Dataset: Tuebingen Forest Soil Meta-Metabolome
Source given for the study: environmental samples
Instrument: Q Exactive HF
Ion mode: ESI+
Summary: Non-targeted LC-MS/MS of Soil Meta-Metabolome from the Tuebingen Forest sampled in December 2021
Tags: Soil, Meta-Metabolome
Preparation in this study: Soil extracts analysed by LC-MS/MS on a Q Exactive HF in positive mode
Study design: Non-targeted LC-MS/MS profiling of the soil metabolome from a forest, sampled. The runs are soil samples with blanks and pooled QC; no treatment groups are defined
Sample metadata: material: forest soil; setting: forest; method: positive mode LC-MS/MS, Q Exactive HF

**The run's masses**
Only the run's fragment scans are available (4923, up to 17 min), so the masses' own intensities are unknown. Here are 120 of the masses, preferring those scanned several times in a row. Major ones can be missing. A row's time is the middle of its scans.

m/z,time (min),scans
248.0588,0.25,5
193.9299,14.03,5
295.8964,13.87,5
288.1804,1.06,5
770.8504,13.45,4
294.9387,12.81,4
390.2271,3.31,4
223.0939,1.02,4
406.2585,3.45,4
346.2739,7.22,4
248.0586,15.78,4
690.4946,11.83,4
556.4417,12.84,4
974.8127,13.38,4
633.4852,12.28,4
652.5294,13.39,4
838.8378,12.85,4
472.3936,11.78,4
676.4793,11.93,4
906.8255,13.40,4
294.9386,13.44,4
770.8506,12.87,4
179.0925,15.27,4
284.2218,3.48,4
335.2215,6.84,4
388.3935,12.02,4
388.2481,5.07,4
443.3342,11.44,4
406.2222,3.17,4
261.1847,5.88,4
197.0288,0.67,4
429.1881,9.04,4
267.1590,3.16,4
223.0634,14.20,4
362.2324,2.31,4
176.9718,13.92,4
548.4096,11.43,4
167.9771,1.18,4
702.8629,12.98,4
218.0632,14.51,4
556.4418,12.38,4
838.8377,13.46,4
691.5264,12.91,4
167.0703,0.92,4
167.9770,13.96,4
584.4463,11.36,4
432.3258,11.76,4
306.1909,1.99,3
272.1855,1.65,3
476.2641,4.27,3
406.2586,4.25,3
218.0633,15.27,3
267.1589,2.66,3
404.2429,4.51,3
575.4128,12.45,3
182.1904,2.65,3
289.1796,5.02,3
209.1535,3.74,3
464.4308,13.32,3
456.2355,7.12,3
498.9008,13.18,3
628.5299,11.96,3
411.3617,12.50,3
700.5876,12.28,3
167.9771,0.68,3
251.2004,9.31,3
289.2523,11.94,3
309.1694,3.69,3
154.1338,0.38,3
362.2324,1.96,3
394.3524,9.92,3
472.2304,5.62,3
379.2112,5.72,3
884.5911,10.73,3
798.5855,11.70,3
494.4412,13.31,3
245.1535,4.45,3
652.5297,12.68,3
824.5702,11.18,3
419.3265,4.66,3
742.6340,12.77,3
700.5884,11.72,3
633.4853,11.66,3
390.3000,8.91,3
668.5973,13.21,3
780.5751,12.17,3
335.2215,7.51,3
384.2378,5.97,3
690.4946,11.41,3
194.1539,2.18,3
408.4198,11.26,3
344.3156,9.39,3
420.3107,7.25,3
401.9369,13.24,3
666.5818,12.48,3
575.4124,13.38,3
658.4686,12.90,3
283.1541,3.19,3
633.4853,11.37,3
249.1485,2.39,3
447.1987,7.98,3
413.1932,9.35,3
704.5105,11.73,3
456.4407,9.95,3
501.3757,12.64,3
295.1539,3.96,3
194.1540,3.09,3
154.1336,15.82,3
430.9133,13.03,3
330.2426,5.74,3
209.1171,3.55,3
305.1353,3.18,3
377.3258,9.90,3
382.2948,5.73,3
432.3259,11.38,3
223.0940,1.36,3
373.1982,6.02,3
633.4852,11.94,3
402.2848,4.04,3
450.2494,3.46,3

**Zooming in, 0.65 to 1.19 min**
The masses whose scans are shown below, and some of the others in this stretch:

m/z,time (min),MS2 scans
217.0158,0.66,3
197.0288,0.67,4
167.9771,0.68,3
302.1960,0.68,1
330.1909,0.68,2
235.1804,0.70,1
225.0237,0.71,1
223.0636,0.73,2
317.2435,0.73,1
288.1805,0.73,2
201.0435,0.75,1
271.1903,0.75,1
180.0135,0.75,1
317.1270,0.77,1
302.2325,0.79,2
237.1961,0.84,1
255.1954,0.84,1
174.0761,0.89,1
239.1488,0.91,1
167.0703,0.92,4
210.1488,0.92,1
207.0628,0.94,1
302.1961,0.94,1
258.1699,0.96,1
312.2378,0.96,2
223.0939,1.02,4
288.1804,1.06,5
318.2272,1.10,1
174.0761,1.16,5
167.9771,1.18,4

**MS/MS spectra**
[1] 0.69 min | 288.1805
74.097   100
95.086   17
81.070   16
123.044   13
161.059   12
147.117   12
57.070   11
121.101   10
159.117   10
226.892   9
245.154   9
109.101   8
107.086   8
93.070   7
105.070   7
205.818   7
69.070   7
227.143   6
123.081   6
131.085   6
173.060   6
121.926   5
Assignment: The ion is C14H26NO5+.
Peak formulas, by exact mass: 57.070: C4H9+; 69.070: C5H9+; 81.070: C6H9+; 93.070: C7H9+; 95.086: C7H11+; 105.070: C8H9+; 107.086: C8H11+; 109.101: C8H13+; 123.044: C7H7O2+; 123.081: C8H11O+

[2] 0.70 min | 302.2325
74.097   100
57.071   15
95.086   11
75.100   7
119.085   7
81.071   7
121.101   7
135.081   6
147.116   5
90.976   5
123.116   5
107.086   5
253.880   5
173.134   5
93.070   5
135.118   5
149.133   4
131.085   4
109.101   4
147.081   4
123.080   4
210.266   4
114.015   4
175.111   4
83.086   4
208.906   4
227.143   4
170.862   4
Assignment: The ion is C16H32NO4+.
Peak formulas, by exact mass: 57.071: C4H9+; 81.071: C6H9+; 93.070: C7H9+; 95.086: C7H11+; 107.086: C8H11+; 109.101: C8H13+; 119.085: C9H11+; 123.080: C8H11O+; 135.081: C9H11O+; 149.133: C11H17+

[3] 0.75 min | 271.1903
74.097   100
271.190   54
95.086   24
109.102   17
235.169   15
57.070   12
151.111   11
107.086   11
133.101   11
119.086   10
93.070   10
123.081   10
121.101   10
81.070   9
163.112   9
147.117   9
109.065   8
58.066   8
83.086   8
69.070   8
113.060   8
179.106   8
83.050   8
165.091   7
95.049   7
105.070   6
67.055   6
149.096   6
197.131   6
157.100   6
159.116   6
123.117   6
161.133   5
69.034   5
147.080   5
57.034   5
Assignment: Likely formula C15H26O4 ([M+H]+, ion C15H27O4+).
Peak formulas, by exact mass: 57.034: C3H5O+; 57.070: C4H9+; 67.055: C5H7+; 69.034: C4H5O+; 69.070: C5H9+; 81.070: C6H9+; 83.050: C5H7O+; 83.086: C6H11+; 93.070: C7H9+; 95.049: C6H7O+; 95.086: C7H11+; 105.070: C8H9+; 107.086: C8H11+; 109.065: C7H9O+; 109.102: C8H13+; 113.060: C6H9O2+; 119.086: C9H11+; 123.081: C8H11O+; 149.096: C10H13O+; 151.111: C10H15O+; 161.133: C12H17+; 235.169: C15H23O2+ (loss of 2 H2O); 271.190: C15H27O4+ precursor

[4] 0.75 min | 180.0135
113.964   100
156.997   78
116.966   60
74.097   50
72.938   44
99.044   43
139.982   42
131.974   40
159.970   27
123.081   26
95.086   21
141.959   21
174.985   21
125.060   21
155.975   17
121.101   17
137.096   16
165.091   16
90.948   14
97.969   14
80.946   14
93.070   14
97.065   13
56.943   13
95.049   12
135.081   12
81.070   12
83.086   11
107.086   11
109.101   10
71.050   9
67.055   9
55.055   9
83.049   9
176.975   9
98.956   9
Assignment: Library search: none. Formula: undetermined.

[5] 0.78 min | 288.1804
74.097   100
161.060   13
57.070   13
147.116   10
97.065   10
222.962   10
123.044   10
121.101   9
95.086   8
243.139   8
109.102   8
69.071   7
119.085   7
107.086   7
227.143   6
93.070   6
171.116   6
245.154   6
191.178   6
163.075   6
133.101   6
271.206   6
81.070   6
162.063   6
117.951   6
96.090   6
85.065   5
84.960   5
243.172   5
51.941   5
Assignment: The ion is C14H26NO5+.
Peak formulas, by exact mass: 57.070: C4H9+; 69.071: C5H9+; 81.070: C6H9+; 85.065: C5H9O+; 93.070: C7H9+; 95.086: C7H11+; 97.065: C6H9O+; 107.086: C8H11+; 109.102: C8H13+; 119.085: C9H11+; 123.044: C7H7O2+

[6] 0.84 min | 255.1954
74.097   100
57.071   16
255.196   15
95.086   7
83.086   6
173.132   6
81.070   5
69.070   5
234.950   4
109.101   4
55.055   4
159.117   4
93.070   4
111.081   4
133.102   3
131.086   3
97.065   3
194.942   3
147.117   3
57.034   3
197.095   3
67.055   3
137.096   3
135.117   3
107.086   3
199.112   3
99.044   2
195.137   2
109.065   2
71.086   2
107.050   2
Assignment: The ion is C15H27O3+. Some main peaks are unassigned, so the spectrum may be mixed.

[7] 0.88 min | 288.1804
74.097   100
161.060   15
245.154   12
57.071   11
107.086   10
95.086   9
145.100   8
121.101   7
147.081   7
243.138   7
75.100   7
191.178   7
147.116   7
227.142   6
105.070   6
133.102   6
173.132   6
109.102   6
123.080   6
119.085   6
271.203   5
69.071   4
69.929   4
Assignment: The ion is C14H26NO5+.
Peak formulas, by exact mass: 57.071: C4H9+; 69.071: C5H9+; 95.086: C7H11+; 105.070: C8H9+; 107.086: C8H11+; 109.102: C8H13+; 119.085: C9H11+; 123.080: C8H11O+

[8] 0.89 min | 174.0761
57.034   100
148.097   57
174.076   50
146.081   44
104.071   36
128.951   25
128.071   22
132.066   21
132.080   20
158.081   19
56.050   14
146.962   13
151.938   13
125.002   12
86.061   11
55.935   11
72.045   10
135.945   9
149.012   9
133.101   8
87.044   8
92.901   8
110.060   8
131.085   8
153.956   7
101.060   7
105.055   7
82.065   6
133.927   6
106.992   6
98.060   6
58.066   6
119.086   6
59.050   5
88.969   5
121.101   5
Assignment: The ion is C7H12NO4+.
Peak formulas, by exact mass: 56.050: C3H6N+; 57.034: C3H5O+; 58.066: C3H8N+; 59.050: C3H7O+; 72.045: C3H6NO+; 82.065: C5H8N+ (loss of C2H4O4); 86.061: C4H8NO+ (loss of C3H4O3); 87.044: C4H7O2+ (loss of C3H5NO2); 98.060: C5H8NO+ (loss of C2H4O3); 101.060: C5H9O2+ (loss of C2H3NO2); 104.071: C4H10NO2+ (loss of C3H2O2); 105.055: C4H9O3+ (loss of C3H3NO); 110.060: C6H8NO+ (loss of CH2O2 + H2O); 128.071: C6H10NO2+ (loss of CH2O2); 132.066: C5H10NO3+ (loss of C2H2O); 146.081: C6H12NO3+ (loss of CO); 174.076: C7H12NO4+ precursor

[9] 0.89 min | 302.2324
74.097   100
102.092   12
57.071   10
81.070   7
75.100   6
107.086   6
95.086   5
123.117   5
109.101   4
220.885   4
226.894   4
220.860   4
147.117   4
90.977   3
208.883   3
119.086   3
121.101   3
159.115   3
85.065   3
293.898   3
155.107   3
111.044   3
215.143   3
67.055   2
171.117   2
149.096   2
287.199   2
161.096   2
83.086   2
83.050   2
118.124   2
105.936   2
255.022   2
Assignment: The ion is C16H32NO4+.
Peak formulas, by exact mass: 57.071: C4H9+; 81.070: C6H9+; 95.086: C7H11+; 107.086: C8H11+; 109.101: C8H13+

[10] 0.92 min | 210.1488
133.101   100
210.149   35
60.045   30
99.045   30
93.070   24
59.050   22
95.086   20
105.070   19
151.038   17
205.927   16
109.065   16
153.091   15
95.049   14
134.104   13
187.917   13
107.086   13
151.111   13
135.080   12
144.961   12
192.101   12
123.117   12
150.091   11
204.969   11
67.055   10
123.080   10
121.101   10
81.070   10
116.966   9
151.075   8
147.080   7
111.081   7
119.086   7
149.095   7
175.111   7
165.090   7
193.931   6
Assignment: The ion is C12H20NO2+.
Peak formulas, by exact mass: 59.050: C3H7O+; 60.045: C2H6NO+; 67.055: C5H7+; 81.070: C6H9+; 93.070: C7H9+; 95.049: C6H7O+; 95.086: C7H11+; 99.045: C5H7O2+; 105.070: C8H9+; 107.086: C8H11+; 109.065: C7H9O+; 111.081: C7H11O+ (loss of C5H9NO); 119.086: C9H11+ (loss of C3H9NO2); 123.080: C8H11O+ (loss of C4H9NO); 135.080: C9H11O+ (loss of C3H9NO); 150.091: C9H12NO+ (loss of C3H8O); 151.075: C9H11O2+ (loss of C3H9N); 151.111: C10H15O+ (loss of C2H5NO); 153.091: C9H13O2+ (loss of C3H7N); 210.149: C12H20NO2+ precursor

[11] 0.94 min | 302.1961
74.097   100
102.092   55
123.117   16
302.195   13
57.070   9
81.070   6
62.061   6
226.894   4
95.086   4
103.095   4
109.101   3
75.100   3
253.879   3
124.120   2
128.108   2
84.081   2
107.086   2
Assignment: The ion is C15H28NO5+.
Peak formulas, by exact mass: 57.070: C4H9+; 81.070: C6H9+; 302.195: C15H28NO5+ precursor

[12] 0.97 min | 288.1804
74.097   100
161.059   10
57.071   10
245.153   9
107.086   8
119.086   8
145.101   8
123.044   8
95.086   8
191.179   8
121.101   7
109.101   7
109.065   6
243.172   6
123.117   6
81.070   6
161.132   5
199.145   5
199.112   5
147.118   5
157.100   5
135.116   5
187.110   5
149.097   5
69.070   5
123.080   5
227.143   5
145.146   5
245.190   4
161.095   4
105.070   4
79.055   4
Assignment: The ion is C14H26NO5+.
Peak formulas, by exact mass: 57.071: C4H9+; 69.070: C5H9+; 81.070: C6H9+; 95.086: C7H11+; 105.070: C8H9+; 107.086: C8H11+; 109.065: C7H9O+; 109.101: C8H13+; 119.086: C9H11+; 123.044: C7H7O2+; 123.080: C8H11O+; 149.097: C10H13O+; 161.132: C12H17+; 199.112: C14H15O+

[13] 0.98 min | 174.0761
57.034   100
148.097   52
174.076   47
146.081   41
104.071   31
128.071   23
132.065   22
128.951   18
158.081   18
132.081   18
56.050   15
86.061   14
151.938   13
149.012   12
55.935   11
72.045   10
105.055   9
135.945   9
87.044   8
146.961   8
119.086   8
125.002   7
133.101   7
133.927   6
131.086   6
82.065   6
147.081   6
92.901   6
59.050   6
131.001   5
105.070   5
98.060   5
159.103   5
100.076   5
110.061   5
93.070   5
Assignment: The ion is C7H12NO4+.
Peak formulas, by exact mass: 56.050: C3H6N+; 57.034: C3H5O+; 59.050: C3H7O+; 72.045: C3H6NO+; 82.065: C5H8N+ (loss of C2H4O4); 86.061: C4H8NO+ (loss of C3H4O3); 87.044: C4H7O2+ (loss of C3H5NO2); 98.060: C5H8NO+ (loss of C2H4O3); 100.076: C5H10NO+ (loss of C2H2O3); 104.071: C4H10NO2+ (loss of C3H2O2); 105.055: C4H9O3+ (loss of C3H3NO); 110.061: C6H8NO+ (loss of CH2O2 + H2O); 128.071: C6H10NO2+ (loss of CH2O2); 132.065: C5H10NO3+ (loss of C2H2O); 146.081: C6H12NO3+ (loss of CO); 174.076: C7H12NO4+ precursor

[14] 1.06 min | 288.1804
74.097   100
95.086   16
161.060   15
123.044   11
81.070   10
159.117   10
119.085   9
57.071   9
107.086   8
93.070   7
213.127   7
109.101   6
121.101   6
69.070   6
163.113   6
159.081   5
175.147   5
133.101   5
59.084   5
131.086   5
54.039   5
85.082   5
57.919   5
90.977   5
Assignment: The ion is C14H26NO5+.
Peak formulas, by exact mass: 57.071: C4H9+; 69.070: C5H9+; 81.070: C6H9+; 93.070: C7H9+; 95.086: C7H11+; 107.086: C8H11+; 109.101: C8H13+; 119.085: C9H11+; 123.044: C7H7O2+; 159.081: C11H11O+; 163.113: C11H15O+

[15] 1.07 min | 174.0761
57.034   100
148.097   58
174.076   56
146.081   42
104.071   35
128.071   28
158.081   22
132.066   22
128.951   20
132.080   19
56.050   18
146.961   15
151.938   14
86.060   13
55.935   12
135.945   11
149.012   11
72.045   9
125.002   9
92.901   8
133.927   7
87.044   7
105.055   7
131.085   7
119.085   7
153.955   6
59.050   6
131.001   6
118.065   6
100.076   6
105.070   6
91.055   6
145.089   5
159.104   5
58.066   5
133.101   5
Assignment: The ion is C7H12NO4+.
Peak formulas, by exact mass: 56.050: C3H6N+; 57.034: C3H5O+; 58.066: C3H8N+; 59.050: C3H7O+; 72.045: C3H6NO+; 86.060: C4H8NO+ (loss of C3H4O3); 87.044: C4H7O2+ (loss of C3H5NO2); 100.076: C5H10NO+ (loss of C2H2O3); 104.071: C4H10NO2+ (loss of C3H2O2); 105.055: C4H9O3+ (loss of C3H3NO); 128.071: C6H10NO2+ (loss of CH2O2); 132.066: C5H10NO3+ (loss of C2H2O); 146.081: C6H12NO3+ (loss of CO); 174.076: C7H12NO4+ precursor

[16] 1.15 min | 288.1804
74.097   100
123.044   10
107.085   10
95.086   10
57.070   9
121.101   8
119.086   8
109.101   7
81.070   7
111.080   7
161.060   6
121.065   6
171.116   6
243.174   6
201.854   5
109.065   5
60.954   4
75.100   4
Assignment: The ion is C14H26NO5+.
Peak formulas, by exact mass: 57.070: C4H9+; 81.070: C6H9+; 95.086: C7H11+; 107.085: C8H11+; 109.065: C7H9O+; 109.101: C8H13+; 111.080: C7H11O+; 119.086: C9H11+; 121.065: C8H9O+; 123.044: C7H7O2+

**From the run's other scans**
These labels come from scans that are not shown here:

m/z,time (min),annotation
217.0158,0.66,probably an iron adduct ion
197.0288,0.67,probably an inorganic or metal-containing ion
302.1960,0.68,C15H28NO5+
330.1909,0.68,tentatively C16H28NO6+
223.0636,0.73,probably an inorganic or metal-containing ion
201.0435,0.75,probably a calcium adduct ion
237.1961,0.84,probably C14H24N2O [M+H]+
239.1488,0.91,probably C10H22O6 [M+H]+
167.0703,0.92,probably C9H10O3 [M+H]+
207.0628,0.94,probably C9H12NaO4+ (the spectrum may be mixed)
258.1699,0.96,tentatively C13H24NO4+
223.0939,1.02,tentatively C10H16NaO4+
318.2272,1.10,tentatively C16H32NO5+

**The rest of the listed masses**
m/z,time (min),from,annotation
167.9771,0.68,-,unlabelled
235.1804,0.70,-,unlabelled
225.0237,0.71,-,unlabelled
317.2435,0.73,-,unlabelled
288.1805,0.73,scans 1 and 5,C14H26NO5+
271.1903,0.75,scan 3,probably C15H26O4 [M+H]+
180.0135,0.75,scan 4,unlabelled
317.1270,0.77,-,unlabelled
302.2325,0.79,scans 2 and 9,C16H32NO4+
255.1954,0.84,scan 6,probably C15H27O3+ (the spectrum may be mixed)
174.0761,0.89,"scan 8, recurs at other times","C7H12NO4+ (perhaps background, or a peak's tail)"
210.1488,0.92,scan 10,C12H20NO2+
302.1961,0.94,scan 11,C15H28NO5+
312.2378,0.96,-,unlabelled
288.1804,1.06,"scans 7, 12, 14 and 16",C14H26NO5+
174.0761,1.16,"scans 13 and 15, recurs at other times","C7H12NO4+ (perhaps background, or a peak's tail)"
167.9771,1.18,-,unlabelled